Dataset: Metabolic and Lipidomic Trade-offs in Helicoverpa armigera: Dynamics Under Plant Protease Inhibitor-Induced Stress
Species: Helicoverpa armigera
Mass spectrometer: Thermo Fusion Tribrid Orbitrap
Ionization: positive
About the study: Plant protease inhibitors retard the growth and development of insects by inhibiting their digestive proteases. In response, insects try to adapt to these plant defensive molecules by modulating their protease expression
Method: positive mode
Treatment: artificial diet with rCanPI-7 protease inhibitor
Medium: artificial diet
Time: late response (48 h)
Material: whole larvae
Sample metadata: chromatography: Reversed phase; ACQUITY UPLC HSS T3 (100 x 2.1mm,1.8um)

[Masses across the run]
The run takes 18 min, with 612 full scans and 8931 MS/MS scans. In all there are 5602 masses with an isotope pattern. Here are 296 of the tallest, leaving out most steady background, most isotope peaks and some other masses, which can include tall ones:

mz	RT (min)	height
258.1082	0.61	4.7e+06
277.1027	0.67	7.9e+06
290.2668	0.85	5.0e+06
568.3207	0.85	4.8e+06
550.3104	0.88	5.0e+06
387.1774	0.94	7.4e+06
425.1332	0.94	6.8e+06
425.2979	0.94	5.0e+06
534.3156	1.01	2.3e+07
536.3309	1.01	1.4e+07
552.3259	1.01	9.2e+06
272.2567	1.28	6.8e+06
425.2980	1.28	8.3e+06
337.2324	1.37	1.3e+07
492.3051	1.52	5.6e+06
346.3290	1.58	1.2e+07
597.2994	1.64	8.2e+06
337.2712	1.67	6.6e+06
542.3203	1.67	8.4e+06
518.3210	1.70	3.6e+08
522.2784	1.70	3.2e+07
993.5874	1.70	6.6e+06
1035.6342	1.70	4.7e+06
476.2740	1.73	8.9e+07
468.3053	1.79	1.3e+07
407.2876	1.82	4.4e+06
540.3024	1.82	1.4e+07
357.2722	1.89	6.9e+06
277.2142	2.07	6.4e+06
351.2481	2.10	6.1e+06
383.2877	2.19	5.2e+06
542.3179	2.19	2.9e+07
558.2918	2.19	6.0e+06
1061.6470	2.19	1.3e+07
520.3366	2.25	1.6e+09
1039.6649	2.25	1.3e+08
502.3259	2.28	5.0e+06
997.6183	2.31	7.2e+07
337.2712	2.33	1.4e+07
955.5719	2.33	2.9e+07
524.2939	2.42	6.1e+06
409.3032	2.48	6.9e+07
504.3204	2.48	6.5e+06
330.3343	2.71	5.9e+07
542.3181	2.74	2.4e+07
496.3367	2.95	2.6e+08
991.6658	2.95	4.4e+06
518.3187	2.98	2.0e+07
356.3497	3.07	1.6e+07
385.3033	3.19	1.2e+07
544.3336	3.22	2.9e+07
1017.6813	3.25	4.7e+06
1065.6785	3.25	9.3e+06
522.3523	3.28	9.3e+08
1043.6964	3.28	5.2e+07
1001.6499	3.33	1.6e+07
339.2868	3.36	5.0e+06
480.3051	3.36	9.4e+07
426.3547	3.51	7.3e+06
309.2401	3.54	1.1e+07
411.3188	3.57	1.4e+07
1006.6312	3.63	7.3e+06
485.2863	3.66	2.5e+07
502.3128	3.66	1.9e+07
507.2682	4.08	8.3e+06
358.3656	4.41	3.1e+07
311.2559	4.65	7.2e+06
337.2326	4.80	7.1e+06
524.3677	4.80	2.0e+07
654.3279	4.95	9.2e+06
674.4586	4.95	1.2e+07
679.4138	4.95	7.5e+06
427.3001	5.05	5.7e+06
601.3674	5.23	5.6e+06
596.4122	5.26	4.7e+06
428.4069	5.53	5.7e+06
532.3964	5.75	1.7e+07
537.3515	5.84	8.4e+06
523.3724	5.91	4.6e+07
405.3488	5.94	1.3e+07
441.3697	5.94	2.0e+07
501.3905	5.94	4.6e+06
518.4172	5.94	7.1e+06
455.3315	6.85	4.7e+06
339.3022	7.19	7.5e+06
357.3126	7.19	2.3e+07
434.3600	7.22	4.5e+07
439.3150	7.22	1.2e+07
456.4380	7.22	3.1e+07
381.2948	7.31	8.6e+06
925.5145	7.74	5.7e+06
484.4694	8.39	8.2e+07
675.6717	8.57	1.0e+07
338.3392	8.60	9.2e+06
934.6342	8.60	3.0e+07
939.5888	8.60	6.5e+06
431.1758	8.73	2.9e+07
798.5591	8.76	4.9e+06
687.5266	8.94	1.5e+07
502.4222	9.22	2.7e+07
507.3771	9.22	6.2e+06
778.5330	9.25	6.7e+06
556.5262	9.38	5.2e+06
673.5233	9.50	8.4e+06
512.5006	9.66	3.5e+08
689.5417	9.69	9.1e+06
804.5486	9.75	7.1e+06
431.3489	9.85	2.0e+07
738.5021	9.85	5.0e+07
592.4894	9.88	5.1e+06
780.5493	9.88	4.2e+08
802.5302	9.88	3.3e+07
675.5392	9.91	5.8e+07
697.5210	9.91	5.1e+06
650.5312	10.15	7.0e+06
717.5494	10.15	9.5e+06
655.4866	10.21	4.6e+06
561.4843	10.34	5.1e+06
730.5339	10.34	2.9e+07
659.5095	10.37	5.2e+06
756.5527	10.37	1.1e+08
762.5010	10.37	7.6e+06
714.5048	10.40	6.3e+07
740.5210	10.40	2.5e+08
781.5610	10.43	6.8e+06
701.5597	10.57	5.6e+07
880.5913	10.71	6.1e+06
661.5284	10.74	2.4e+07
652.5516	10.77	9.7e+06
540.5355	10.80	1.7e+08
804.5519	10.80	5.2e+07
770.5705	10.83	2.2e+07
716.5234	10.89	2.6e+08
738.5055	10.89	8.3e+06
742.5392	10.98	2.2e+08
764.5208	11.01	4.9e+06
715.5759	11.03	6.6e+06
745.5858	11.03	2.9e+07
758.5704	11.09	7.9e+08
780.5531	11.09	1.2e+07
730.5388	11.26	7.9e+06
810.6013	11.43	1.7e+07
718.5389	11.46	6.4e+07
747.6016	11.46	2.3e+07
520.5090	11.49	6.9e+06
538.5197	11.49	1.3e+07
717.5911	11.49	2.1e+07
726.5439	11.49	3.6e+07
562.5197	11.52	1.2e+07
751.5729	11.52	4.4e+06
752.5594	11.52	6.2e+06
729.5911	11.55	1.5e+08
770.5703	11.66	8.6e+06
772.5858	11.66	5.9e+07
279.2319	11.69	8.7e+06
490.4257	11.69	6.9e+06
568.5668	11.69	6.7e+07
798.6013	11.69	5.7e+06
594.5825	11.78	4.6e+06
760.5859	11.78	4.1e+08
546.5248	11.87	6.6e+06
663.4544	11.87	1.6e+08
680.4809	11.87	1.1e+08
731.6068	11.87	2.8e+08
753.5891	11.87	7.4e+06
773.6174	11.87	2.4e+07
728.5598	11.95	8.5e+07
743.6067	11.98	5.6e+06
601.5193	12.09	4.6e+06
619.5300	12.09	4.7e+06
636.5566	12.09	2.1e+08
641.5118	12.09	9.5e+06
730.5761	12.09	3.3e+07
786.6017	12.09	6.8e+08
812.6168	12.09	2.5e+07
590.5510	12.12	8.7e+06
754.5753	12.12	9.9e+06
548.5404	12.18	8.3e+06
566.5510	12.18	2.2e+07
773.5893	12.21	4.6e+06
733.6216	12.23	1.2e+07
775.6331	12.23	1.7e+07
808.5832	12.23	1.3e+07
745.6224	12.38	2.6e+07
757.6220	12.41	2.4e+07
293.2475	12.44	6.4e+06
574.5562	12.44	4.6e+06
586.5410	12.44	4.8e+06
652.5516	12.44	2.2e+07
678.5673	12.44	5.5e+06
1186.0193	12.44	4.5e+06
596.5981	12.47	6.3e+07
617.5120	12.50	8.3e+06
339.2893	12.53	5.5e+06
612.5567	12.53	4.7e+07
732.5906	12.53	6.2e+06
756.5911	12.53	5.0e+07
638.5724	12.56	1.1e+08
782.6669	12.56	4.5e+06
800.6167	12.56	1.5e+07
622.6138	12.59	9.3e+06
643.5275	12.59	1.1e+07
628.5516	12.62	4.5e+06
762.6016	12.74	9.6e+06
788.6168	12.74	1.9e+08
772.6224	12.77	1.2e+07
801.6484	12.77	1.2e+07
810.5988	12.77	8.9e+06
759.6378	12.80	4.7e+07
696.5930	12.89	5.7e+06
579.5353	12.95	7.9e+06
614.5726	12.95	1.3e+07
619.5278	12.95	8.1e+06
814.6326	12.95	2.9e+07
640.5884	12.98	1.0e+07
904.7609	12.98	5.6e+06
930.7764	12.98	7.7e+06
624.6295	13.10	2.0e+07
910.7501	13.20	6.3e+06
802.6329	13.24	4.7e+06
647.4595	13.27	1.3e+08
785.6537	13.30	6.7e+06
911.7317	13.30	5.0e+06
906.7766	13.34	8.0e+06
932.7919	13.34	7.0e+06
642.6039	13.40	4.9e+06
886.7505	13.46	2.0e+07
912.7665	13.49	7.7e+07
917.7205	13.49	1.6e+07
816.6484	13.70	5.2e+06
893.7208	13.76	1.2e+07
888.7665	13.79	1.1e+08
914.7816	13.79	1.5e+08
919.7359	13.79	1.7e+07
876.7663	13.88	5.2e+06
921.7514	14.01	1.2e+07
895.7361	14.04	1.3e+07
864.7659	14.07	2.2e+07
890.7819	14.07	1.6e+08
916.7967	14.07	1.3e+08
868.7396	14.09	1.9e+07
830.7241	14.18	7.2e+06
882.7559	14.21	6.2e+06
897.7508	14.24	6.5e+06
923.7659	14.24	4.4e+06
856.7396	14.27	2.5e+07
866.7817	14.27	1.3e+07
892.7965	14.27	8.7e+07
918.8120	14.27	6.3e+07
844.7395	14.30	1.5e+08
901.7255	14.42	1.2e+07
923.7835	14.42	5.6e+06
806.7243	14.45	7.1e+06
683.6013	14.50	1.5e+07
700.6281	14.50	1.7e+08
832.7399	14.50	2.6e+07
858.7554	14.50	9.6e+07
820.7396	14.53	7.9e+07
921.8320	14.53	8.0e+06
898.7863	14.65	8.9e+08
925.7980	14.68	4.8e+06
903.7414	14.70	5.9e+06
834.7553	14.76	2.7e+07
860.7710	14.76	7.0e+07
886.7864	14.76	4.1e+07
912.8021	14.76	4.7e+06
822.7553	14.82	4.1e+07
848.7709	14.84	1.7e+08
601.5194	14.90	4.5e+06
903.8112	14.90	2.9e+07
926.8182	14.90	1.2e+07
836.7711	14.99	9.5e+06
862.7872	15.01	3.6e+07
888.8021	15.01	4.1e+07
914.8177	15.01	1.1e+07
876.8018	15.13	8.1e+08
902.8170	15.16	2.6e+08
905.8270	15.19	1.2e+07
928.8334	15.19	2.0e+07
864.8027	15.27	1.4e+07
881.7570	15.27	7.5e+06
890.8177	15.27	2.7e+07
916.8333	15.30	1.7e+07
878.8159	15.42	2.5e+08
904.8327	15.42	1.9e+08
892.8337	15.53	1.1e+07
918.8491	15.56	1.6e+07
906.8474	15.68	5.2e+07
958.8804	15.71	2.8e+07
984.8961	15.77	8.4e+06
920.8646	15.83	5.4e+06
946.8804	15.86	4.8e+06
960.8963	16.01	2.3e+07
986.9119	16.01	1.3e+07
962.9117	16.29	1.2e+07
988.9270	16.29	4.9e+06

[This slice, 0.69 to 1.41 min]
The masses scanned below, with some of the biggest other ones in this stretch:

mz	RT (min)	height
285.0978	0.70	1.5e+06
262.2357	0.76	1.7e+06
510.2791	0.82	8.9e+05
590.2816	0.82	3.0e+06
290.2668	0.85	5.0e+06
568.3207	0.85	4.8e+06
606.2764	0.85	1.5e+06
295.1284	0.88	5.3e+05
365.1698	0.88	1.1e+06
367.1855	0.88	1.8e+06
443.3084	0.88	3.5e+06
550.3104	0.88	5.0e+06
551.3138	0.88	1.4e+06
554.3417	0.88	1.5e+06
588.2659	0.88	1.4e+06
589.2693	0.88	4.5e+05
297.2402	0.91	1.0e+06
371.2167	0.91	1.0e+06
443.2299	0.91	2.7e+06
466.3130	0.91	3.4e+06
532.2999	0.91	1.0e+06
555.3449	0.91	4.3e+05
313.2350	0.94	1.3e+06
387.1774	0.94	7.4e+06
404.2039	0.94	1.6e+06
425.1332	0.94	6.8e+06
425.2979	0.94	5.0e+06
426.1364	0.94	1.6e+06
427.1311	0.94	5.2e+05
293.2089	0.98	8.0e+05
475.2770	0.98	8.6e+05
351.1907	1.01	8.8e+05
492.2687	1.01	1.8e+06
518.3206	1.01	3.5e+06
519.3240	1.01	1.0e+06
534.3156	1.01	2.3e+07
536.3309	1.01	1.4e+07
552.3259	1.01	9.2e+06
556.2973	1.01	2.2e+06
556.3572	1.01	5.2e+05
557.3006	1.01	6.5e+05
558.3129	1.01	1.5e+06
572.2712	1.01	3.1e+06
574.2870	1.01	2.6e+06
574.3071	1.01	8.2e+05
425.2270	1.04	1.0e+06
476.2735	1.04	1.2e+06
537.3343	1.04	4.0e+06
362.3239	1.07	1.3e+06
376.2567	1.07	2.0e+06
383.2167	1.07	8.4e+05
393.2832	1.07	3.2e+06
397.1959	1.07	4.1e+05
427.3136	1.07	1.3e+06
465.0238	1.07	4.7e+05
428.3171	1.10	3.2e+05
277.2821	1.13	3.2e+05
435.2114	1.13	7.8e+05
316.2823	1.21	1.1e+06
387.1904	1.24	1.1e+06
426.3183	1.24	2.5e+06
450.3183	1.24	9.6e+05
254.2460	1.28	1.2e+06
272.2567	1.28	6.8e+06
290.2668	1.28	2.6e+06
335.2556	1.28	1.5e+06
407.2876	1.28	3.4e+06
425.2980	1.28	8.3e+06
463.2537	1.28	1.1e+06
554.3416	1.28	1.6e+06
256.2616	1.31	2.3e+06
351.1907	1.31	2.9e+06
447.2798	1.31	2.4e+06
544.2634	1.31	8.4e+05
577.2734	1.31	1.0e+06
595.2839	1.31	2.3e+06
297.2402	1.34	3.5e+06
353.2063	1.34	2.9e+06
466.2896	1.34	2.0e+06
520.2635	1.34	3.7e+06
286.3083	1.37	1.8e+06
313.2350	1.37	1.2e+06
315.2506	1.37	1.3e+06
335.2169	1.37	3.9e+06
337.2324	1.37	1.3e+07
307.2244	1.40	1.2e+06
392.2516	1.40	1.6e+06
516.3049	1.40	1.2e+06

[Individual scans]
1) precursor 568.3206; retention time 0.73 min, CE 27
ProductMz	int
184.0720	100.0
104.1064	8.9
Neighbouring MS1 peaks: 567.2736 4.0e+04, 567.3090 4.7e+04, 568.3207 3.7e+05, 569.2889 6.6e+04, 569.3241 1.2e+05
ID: Tentatively the lipid PC 18:1;O2 (C26H50NO10P, [M+H]+). Confidence 0.88.
Annotated peaks: 104.1064: C5H14NO+; 184.0720: C5H15NO4P+

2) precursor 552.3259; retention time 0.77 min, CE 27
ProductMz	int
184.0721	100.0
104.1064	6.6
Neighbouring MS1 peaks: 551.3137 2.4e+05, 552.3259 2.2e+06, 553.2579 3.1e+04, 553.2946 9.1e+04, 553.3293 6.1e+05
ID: Tentatively the lipid LPC 18:2;O2 (C26H50NO9P, [M+H]+). Confidence 0.75.
Annotated peaks: 104.1064: C5H14NO+; 184.0721: C5H15NO4P+

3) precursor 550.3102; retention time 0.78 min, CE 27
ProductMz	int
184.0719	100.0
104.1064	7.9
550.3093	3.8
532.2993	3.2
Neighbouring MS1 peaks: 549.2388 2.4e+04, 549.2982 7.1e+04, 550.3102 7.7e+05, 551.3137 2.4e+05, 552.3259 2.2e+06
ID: C26H49NO9P+; most likely C26H48NO9P as [M+H]+. No structure assigned. Confidence 0.82. Class: Glycerophospholipids. This scan alone may not settle the call.
Annotated peaks: 104.1064: C5H14NO+; 184.0719: C5H15NO4P+; 550.3093: C26H49NO9P+ precursor

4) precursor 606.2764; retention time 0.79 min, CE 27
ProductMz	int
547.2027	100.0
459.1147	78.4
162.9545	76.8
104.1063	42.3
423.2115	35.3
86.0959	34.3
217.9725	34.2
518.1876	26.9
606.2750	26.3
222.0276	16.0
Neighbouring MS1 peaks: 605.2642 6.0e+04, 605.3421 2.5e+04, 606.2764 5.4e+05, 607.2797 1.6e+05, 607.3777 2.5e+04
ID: Appears at about the same time as scan 1, and the two masses fit one molecule, C26H50NO10P, as [M+H]+ there and [M+K]+ here. Tentatively the lipid PC 18:1;O2 (C26H50NO10P, [M+K]+). Another ion of the same compound would help confirm this. Confidence 0.68.
Annotated peaks: 86.0959: C5H12N+; 104.1063: C5H14NO+; 162.9545: C2H5KO4P+; 222.0276: C5H14KNO4P+; 518.1876: C21H38KNO9P+; 547.2027: C23H41KO10P+; 606.2750: C26H50KNO10P+ precursor

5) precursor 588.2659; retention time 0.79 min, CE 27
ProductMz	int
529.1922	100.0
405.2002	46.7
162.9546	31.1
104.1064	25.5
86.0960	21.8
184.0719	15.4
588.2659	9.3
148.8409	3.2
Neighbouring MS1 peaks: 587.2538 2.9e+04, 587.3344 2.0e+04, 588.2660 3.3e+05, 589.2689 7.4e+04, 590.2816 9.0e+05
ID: Elutes with scan 3, and the two masses fit one molecule, C26H48NO9P, as [M+H]+ there and [M+K]+ here. So this ion is probably C26H48KNO9P+.
Annotated peaks: 86.0960: C5H12N+; 104.1064: C5H14NO+; 162.9546: C2H5KO4P+; 529.1922: C23H39KO9P+; 588.2659: C26H48KNO9P+ precursor

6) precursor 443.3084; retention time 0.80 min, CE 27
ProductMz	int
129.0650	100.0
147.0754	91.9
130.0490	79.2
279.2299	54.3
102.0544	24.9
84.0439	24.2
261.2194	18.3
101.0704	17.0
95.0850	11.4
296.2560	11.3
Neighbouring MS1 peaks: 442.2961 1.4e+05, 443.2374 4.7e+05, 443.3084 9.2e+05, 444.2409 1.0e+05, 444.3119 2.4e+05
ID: C23H43N2O6+; most likely C23H42N2O6 as [M+H]+. No structure assigned. Confidence 0.84. Class: Carboxylic acids and derivatives. This scan alone may not settle the call.
Annotated peaks: 84.0439: C4H6NO+; 95.0850: C7H11+; 101.0704: C4H9N2O+; 102.0544: C4H8NO2+; 129.0650: C5H9N2O2+; 130.0490: C5H8NO3+; 147.0754: C5H11N2O3+; 261.2194: C18H29O+; 279.2299: C18H31O2+; 296.2560: C18H34NO2+

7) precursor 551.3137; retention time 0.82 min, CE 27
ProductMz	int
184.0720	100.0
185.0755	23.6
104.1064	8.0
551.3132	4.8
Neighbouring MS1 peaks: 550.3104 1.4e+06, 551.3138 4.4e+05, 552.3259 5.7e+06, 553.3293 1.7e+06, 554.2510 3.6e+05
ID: Best ion formula, uncertain: C26H49NO9P+. The selected precursor is its M+1 isotope peak. Confidence 0.65.

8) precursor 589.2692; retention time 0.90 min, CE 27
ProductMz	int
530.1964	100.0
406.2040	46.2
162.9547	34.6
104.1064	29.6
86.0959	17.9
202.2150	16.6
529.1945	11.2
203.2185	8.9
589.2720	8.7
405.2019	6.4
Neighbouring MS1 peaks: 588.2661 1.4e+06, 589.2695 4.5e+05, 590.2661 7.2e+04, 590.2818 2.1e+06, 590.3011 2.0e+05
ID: Precursor loses C3H9N to 530.1964. Low-mass fragments fit 104.1064 C5H14NO+, 86.0959 C5H12N+. Commonly read as 104.1064 (choline), though other structures fit.

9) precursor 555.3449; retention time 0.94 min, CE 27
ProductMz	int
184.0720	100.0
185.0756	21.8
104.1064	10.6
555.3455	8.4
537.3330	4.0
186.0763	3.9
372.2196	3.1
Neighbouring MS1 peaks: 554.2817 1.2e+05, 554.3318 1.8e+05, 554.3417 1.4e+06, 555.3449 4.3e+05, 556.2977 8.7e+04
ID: Tentatively the lipid PC 18:0;O (C26H52NO9P, [M+H]+). The selected precursor is its M+1 isotope peak. Confidence 0.66.

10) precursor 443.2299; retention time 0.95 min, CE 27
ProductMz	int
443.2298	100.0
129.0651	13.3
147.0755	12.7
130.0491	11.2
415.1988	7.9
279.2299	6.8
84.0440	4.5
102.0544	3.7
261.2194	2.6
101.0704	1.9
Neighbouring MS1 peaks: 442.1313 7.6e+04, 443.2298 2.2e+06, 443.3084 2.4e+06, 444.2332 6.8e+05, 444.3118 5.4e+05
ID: Precursor loses C2H4 to 415.1988. Low-mass fragments fit 102.0544 C4H8NO2+, 101.0704 C4H9N2O+, 84.0440 C4H6NO+. Commonly read as 84.0440 (glutamate or glutamine fragment), though other structures fit. Formula candidates: C23H31N4O5+, score 0.10. The spectrum may be mixed.

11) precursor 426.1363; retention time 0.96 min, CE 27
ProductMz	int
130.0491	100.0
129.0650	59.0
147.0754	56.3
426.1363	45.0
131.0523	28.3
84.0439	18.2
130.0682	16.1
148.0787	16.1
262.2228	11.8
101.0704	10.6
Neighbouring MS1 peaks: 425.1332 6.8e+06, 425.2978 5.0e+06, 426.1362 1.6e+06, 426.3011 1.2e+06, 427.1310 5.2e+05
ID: Low-mass fragments fit 101.0704 C4H9N2O+.

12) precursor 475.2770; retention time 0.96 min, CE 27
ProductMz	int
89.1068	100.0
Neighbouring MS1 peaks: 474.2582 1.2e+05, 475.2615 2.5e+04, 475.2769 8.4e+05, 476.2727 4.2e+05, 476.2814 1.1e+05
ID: Best ion formula, uncertain: C24H40N2NaO6+. Another ion of the same compound would help confirm this. Confidence 0.87.
Annotated peaks: 89.1068: C4H13N2+

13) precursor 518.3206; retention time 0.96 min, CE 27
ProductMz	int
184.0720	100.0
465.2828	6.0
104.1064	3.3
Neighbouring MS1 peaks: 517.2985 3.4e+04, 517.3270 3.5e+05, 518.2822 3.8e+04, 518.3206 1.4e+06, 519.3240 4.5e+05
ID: C26H49NO7P+; most likely C26H48NO7P as [M+H]+. No structure assigned. Confidence 0.87.
Annotated peaks: 184.0720: C5H15NO4P+

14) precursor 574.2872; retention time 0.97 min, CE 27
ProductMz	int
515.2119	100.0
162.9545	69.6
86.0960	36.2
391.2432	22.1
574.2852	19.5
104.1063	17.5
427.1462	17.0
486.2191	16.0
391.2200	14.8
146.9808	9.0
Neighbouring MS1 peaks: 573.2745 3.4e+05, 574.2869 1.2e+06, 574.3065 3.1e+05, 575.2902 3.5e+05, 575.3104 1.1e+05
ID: Tentatively the lipid LPC 18:2;O (C26H50NO8P, [M+K]+). Another ion of the same compound would help confirm this. Confidence 0.85.
Annotated peaks: 86.0960: C5H12N+; 104.1063: C5H14NO+; 162.9545: C2H5KO4P+; 391.2432: C23H35O5+; 486.2191: C25H38KNO4P+; 515.2119: C23H41KO8P+; 574.2852: C26H50KNO8P+ precursor

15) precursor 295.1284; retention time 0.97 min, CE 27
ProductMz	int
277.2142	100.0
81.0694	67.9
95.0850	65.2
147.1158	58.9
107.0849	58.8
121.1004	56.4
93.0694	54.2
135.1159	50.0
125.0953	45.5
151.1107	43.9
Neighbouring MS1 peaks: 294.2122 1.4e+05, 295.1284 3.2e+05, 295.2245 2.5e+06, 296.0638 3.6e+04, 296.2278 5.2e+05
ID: Not annotated. The spectrum may be mixed.

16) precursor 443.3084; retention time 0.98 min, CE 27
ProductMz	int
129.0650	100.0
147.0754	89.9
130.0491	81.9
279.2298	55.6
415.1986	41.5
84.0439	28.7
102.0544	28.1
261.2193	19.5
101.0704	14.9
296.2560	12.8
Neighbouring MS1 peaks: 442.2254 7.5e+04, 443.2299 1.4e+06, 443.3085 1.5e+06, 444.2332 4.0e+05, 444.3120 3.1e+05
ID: C23H43N2O6+; most likely C23H42N2O6 as [M+H]+. No structure assigned. This scan alone may not settle the call. Confidence 0.82. The spectrum may be mixed.
Annotated peaks: 84.0439: C4H6NO+; 101.0704: C4H9N2O+; 102.0544: C4H8NO2+; 129.0650: C5H9N2O2+; 130.0491: C5H8NO3+; 147.0754: C5H11N2O3+; 261.2193: C18H29O+; 279.2298: C18H31O2+; 296.2560: C18H34NO2+

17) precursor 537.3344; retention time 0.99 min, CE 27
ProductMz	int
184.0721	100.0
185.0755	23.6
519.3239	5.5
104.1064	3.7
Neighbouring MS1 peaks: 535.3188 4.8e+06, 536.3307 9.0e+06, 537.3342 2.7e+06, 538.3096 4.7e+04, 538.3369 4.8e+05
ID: Tentatively the lipid LPC 18:2;O (C26H50NO8P, [M+H]+). The selected precursor is its M+1 isotope peak. Confidence 0.82.

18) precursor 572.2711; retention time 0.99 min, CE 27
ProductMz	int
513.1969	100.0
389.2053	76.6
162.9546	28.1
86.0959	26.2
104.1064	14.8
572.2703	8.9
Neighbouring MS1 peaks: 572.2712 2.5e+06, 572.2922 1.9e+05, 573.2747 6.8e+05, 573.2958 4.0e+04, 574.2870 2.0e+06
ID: Likely the lipid PC 18:2 (C26H48NO8P, [M+K]+). Another ion of the same compound would help confirm this. Confidence 0.74.
Annotated peaks: 86.0959: C5H12N+; 104.1064: C5H14NO+; 162.9546: C2H5KO4P+; 513.1969: C23H39KO8P+; 572.2703: C26H48KNO8P+ precursor

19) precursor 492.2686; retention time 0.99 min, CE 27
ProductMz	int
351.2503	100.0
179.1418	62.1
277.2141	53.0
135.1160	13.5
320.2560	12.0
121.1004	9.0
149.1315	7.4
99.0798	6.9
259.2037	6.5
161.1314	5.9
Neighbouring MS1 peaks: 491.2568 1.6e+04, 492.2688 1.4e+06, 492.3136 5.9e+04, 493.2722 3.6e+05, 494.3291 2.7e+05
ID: Tentatively the lipid LPE 18:3;O (C23H42NO8P, [M+H]+). Confidence 0.68.
Annotated peaks: 99.0798: C6H11O+; 121.1004: C9H13+; 135.1160: C10H15+; 149.1315: C11H17+; 161.1314: C12H17+; 179.1418: C12H19O+; 259.2037: C18H27O+; 277.2141: C18H29O2+; 320.2560: C20H34NO2+; 351.2503: C21H35O4+

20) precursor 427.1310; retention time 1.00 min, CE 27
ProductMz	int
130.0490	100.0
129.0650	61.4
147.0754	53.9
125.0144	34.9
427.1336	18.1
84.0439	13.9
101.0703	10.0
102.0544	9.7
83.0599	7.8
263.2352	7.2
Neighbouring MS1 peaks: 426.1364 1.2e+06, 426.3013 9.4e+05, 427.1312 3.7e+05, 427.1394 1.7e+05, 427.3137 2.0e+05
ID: Low-mass fragments fit 102.0544 C4H8NO2+, 101.0703 C4H9N2O+. The spectrum may be mixed.

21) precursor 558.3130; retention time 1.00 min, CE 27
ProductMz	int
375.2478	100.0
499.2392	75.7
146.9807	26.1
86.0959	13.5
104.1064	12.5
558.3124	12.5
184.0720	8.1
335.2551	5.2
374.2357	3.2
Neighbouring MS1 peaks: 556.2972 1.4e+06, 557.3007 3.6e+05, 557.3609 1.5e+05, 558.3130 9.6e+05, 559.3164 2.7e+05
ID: Elutes with scan 14, and together they fit one molecule, C26H50NO8P, as [M+K]+ there and [M+Na]+ here. Tentatively the lipid LPC 18:2;O (C26H50NO8P, [M+Na]+). Another ion of the same compound would help confirm this. Confidence 0.89.
Annotated peaks: 86.0959: C5H12N+; 104.1064: C5H14NO+; 146.9807: C2H5NaO4P+; 499.2392: C23H41NaO8P+; 558.3124: C26H50NNaO8P+ precursor

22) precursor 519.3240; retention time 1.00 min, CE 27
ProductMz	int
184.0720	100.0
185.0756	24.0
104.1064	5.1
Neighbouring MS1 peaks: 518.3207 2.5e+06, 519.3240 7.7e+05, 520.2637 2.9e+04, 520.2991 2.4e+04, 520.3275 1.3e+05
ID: Best ion formula, uncertain: C26H49NO7P+. The selected precursor is its M+1 isotope peak. Confidence 0.53.

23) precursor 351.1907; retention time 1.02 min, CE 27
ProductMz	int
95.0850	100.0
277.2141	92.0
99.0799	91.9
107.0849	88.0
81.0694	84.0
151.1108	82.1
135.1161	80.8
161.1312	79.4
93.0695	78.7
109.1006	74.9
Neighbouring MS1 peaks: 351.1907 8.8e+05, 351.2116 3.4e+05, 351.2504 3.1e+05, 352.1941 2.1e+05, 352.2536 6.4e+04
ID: Low-mass fragments fit 135.1161 C10H15+, 93.0695 C7H9+.

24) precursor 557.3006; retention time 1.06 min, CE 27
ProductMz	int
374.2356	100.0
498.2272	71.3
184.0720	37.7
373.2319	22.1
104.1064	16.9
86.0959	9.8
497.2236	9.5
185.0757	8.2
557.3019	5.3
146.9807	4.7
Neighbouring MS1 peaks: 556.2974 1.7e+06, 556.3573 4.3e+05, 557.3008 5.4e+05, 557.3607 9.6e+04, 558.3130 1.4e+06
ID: Precursor loses C3H9N to 498.2272. Low-mass fragments fit 104.1064 C5H14NO+, 86.0959 C5H12N+. Commonly read as 104.1064 (choline), though other structures fit.

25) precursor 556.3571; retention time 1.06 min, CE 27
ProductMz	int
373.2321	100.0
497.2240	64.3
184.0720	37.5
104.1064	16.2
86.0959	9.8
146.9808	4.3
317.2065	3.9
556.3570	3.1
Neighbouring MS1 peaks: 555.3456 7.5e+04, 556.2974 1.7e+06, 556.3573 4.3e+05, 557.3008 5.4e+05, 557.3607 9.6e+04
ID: Low-mass fragments fit 104.1064 C5H14NO+, 86.0959 C5H12N+. Commonly read as 104.1064 (choline), though other structures fit. The spectrum may be mixed.

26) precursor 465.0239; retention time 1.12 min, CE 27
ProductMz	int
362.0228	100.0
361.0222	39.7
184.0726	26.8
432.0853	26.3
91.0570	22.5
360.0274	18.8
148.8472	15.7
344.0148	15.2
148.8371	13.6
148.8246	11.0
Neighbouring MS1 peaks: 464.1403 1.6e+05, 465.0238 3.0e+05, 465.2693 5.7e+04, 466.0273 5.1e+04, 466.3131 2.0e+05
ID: Formula candidates: C18H13N2O11S+, score 0.14.

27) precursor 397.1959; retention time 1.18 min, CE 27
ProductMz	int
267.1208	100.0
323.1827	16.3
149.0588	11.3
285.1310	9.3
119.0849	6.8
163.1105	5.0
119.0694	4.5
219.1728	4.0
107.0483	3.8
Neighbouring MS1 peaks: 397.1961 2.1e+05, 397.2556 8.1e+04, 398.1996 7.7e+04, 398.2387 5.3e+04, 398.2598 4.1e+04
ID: Low-mass fragments fit 119.0849 C9H11+. Formula candidates: C19H29N2O7+, score 0.30.

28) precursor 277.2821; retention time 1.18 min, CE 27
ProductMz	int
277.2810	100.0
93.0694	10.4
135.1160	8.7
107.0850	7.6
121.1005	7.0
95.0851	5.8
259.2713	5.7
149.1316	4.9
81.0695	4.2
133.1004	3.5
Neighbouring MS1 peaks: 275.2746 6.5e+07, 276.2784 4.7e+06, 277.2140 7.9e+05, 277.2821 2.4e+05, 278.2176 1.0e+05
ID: Precursor loses H2O to 259.2713. The spectrum may be mixed.

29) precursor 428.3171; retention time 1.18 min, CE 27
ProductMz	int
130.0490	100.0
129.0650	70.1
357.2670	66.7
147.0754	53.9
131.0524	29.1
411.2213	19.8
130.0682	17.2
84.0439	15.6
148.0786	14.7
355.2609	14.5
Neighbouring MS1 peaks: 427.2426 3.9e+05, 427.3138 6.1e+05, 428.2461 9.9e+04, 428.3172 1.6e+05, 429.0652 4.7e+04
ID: C23H43N2O5+; most likely C23H42N2O5 as [M+H]+. No structure assigned. The selected precursor is its M+1 isotope peak. Confidence 0.78.

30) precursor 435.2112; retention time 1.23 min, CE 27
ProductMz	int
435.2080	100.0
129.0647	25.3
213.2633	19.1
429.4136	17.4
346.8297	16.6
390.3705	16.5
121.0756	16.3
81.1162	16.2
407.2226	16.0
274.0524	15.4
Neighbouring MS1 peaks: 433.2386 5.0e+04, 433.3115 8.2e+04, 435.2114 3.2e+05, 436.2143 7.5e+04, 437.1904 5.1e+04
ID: Best ion formula, uncertain: C22H36KO6+. Another ion of the same compound would help confirm this. Much of the strong signal is not assigned to this ion.

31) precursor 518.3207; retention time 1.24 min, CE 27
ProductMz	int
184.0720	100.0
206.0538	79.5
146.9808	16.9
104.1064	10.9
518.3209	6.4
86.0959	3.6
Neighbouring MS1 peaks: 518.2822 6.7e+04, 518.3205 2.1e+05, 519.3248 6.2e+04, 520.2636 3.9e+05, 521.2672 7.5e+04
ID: Likely the lipid LPC 18:3 (C26H48NO7P, [M+H]+). This scan alone may not settle the call. Confidence 0.79.
Annotated peaks: 104.1064: C5H14NO+; 184.0720: C5H15NO4P+; 518.3209: C26H49NO7P+ precursor

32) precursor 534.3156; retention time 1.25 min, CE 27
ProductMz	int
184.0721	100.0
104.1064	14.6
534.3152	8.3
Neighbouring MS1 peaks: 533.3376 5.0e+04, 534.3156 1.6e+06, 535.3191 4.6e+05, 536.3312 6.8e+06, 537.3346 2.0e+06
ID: This mass peaks at the same time as that of scan 18, and together they fit one molecule, C26H48NO8P, as [M+K]+ there and [M+H]+ here. Likely the lipid PC 18:2 (C26H48NO8P, [M+H]+). Confidence 0.87.
Annotated peaks: 104.1064: C5H14NO+; 184.0721: C5H15NO4P+; 534.3152: C26H49NO8P+ precursor

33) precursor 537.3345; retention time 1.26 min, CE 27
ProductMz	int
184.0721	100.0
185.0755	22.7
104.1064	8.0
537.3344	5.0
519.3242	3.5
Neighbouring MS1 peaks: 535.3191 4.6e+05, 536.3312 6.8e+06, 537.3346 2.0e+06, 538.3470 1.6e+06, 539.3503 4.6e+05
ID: Tentatively the lipid LPC 18:2;O (C26H50NO8P, [M+H]+). The selected precursor is its M+1 isotope peak. Confidence 0.83.

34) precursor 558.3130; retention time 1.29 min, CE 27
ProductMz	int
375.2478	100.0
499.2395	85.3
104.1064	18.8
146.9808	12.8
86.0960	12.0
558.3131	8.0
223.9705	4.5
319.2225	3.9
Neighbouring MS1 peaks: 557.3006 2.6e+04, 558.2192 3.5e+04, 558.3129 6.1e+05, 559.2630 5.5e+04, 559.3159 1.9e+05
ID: This mass peaks at the same time as that of scan 14, and the two masses fit one molecule, C26H50NO8P, as [M+K]+ there and [M+Na]+ here. Tentatively the lipid LPC 18:2;O (C26H50NO8P, [M+Na]+). Another ion of the same compound would help confirm this. Confidence 0.87.
Annotated peaks: 86.0960: C5H12N+; 104.1064: C5H14NO+; 146.9808: C2H5NaO4P+; 499.2395: C23H41NaO8P+; 558.3131: C26H50NNaO8P+ precursor

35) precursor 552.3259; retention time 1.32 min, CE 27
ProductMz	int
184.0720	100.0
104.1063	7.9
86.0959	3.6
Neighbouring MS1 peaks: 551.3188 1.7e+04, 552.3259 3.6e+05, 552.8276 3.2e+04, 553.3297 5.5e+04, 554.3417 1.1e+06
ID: Tentatively the lipid PC 18:1;O (C26H50NO9P, [M+H]+). Confidence 0.72.
Annotated peaks: 104.1063: C5H14NO+; 184.0720: C5H15NO4P+

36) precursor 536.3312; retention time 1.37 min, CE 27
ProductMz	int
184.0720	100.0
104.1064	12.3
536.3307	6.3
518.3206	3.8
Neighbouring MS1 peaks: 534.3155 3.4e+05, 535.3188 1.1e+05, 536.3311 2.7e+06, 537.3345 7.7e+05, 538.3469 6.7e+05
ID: This mass peaks at the same time as that of scan 14, and together they fit one molecule, C26H50NO8P, as [M+K]+ there and [M+H]+ here. Tentatively the lipid LPC 18:2;O (C26H50NO8P, [M+H]+). Confidence 0.94.
Annotated peaks: 104.1064: C5H14NO+; 184.0720: C5H15NO4P+; 536.3307: C26H51NO8P+ precursor

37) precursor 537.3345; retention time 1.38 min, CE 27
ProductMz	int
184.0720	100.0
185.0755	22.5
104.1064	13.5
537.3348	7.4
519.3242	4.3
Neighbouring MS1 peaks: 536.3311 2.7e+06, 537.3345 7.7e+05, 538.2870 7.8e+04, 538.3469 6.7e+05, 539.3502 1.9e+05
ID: Tentatively the lipid LPC 18:2;O (C26H50NO8P, [M+H]+). The selected precursor is its M+1 isotope peak. Confidence 0.83.

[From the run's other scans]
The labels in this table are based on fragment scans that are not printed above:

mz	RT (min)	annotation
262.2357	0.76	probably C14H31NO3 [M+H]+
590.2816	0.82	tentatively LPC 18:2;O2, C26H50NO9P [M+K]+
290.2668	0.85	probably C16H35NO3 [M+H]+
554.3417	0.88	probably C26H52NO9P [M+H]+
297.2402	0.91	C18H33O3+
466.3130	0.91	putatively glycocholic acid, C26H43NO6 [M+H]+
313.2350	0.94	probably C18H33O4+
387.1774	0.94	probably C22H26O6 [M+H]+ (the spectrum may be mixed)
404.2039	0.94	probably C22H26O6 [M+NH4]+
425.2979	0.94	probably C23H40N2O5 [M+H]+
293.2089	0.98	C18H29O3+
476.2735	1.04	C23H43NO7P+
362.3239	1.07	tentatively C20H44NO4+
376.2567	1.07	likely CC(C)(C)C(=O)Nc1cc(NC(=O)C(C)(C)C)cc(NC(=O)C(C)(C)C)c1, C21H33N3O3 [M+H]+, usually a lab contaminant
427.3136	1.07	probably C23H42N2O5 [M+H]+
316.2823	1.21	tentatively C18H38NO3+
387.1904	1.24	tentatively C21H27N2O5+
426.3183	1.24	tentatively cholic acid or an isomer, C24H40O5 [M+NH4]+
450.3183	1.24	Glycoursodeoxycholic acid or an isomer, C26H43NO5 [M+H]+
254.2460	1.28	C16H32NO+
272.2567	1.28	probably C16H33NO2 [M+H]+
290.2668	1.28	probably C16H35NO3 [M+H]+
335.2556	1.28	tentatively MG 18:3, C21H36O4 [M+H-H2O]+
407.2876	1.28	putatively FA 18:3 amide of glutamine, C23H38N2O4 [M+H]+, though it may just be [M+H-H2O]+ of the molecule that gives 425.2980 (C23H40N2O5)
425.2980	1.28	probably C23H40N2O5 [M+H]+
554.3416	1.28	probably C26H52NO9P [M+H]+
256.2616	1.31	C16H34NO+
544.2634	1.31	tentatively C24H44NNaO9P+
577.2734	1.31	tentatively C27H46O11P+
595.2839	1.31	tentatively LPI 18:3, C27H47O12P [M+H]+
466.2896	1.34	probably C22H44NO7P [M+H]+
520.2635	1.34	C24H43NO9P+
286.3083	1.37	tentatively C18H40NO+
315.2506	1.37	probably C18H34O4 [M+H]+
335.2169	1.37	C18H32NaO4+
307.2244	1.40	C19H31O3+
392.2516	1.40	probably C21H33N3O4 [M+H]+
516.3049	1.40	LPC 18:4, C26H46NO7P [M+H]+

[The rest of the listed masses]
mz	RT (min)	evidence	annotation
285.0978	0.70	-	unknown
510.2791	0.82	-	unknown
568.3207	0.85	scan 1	tentatively PC 18:1;O2, C26H50NO10P [M+H]+
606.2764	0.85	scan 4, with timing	probably [M+K]+ of the molecule that gives 568.3207 (tentatively PC 18:1;O2)
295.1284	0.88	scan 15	unknown
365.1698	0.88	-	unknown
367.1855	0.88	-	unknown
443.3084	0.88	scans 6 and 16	probably C23H42N2O6 [M+H]+
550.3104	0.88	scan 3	probably C26H48NO9P [M+H]+
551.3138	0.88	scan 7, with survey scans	probably an isotope peak of 550.3104
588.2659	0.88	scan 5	probably C26H48NO9P [M+K]+
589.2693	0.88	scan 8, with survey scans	probably an isotope peak of 588.2659
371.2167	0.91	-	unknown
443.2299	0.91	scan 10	unknown
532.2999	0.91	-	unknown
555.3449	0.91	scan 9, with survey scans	probably an isotope peak of 554.3417
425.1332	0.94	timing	probably [M+K]+ of the molecule that gives 387.1774 (C22H26O6)
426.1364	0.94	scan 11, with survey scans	probably an isotope peak of 425.1332
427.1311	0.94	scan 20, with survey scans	probably an isotope peak of 425.1332
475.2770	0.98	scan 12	tentatively C24H40N2NaO6+
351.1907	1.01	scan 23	unknown
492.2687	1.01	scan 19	tentatively LPE 18:3;O, C23H42NO8P [M+H]+
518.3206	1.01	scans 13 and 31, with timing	likely LPC 18:3, C26H48NO7P [M+H]+, though it may just be [M+H-H2O]+ of the molecule that gives 536.3309 (tentatively LPC 18:2;O)
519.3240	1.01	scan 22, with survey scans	probably an isotope peak of 518.3206
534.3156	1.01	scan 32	likely PC 18:2, C26H48NO8P [M+H]+
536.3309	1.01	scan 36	tentatively LPC 18:2;O, C26H50NO8P [M+H]+
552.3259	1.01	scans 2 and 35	tentatively LPC 18:2;O2, C26H50NO9P [M+H]+
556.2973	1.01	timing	probably [M+Na]+ of the molecule that gives 534.3156 (likely PC 18:2)
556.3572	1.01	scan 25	unknown
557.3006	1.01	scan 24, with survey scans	probably an isotope peak of 556.2973
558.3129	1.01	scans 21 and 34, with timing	probably [M+Na]+ of the molecule that gives 536.3309 (tentatively LPC 18:2;O)
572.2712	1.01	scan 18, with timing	probably [M+K]+ of the molecule that gives 534.3156 (likely PC 18:2)
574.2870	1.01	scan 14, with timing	probably [M+K]+ of the molecule that gives 536.3309 (tentatively LPC 18:2;O)
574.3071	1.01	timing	probably [M+Na]+ of the molecule that gives 552.3259 (tentatively LPC 18:2;O2)
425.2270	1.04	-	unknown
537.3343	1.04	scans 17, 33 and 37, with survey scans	probably an isotope peak of 536.3309
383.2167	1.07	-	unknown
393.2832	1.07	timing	probably [M+NH4]+ of the molecule that gives 376.2567 (C21H33N3O3), usually a lab contaminant
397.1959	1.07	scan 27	unknown
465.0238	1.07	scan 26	unknown
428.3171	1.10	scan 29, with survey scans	probably an isotope peak of 427.3136
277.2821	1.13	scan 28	unknown
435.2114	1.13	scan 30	tentatively C22H36KO6+ (the spectrum may be mixed)
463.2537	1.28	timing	probably [M+K]+ of the molecule that gives 425.2980 (C23H40N2O5)
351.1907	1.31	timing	probably [M+K]+ of the molecule that gives 335.2169 (C18H32O4)
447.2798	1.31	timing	probably [M+Na]+ of the molecule that gives 425.2980 (C23H40N2O5)
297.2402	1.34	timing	probably [M+H-H2O]+ of the molecule that gives 315.2506 (C18H34O4)
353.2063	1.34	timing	probably [M+K]+ of the molecule that gives 315.2506 (C18H34O4)
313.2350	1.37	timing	probably [M+H]+ of the molecule that gives 335.2169 (C18H32O4)
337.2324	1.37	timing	probably [M+Na]+ of the molecule that gives 315.2506 (C18H34O4)

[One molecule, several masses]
- At 0.85 min, 2 masses probably come from one molecule, tentatively PC 18:1;O2 (C26H50NO10P): 568.3207 [M+H]+ and 606.2764 [M+K]+.
- At 0.94 min, 2 masses probably come from one molecule, C22H26O6: 387.1774 [M+H]+ and 425.1332 [M+K]+.
- At 1.01 min, 3 masses probably come from one molecule, likely PC 18:2 (C26H48NO8P): 534.3156 [M+H]+, 556.2973 [M+Na]+ and 572.2712 [M+K]+.
- At 1.01 min, 3 masses probably come from one molecule, tentatively LPC 18:2;O (C26H50NO8P): 536.3309 [M+H]+, 558.3129 [M+Na]+ and 574.2870 [M+K]+.
- At 1.01 min, 2 masses probably come from one molecule, tentatively LPC 18:2;O2 (C26H50NO9P): 552.3259 [M+H]+ and 574.3071 [M+Na]+.
- At 1.07 min, 2 masses probably come from one molecule, likely CC(C)(C)C(=O)Nc1cc(NC(=O)C(C)(C)C)cc(NC(=O)C(C)(C)C)c1 (C21H33N3O3), usually a lab contaminant: 376.2567 [M+H]+ and 393.2832 [M+NH4]+.
- At 1.28 min, 3 masses probably come from one molecule, C23H40N2O5: 425.2980 [M+H]+, 447.2798 [M+Na]+ and 463.2537 [M+K]+.
- At 1.37 min, 4 masses probably come from one molecule, C18H34O4: 315.2506 [M+H]+, 337.2324 [M+Na]+, 353.2063 [M+K]+ and 297.2402 [M+H-H2O]+.
- At 1.37 min, 3 masses probably come from one molecule, C18H32O4: 335.2169 [M+Na]+, 313.2350 [M+H]+ and 351.1907 [M+K]+.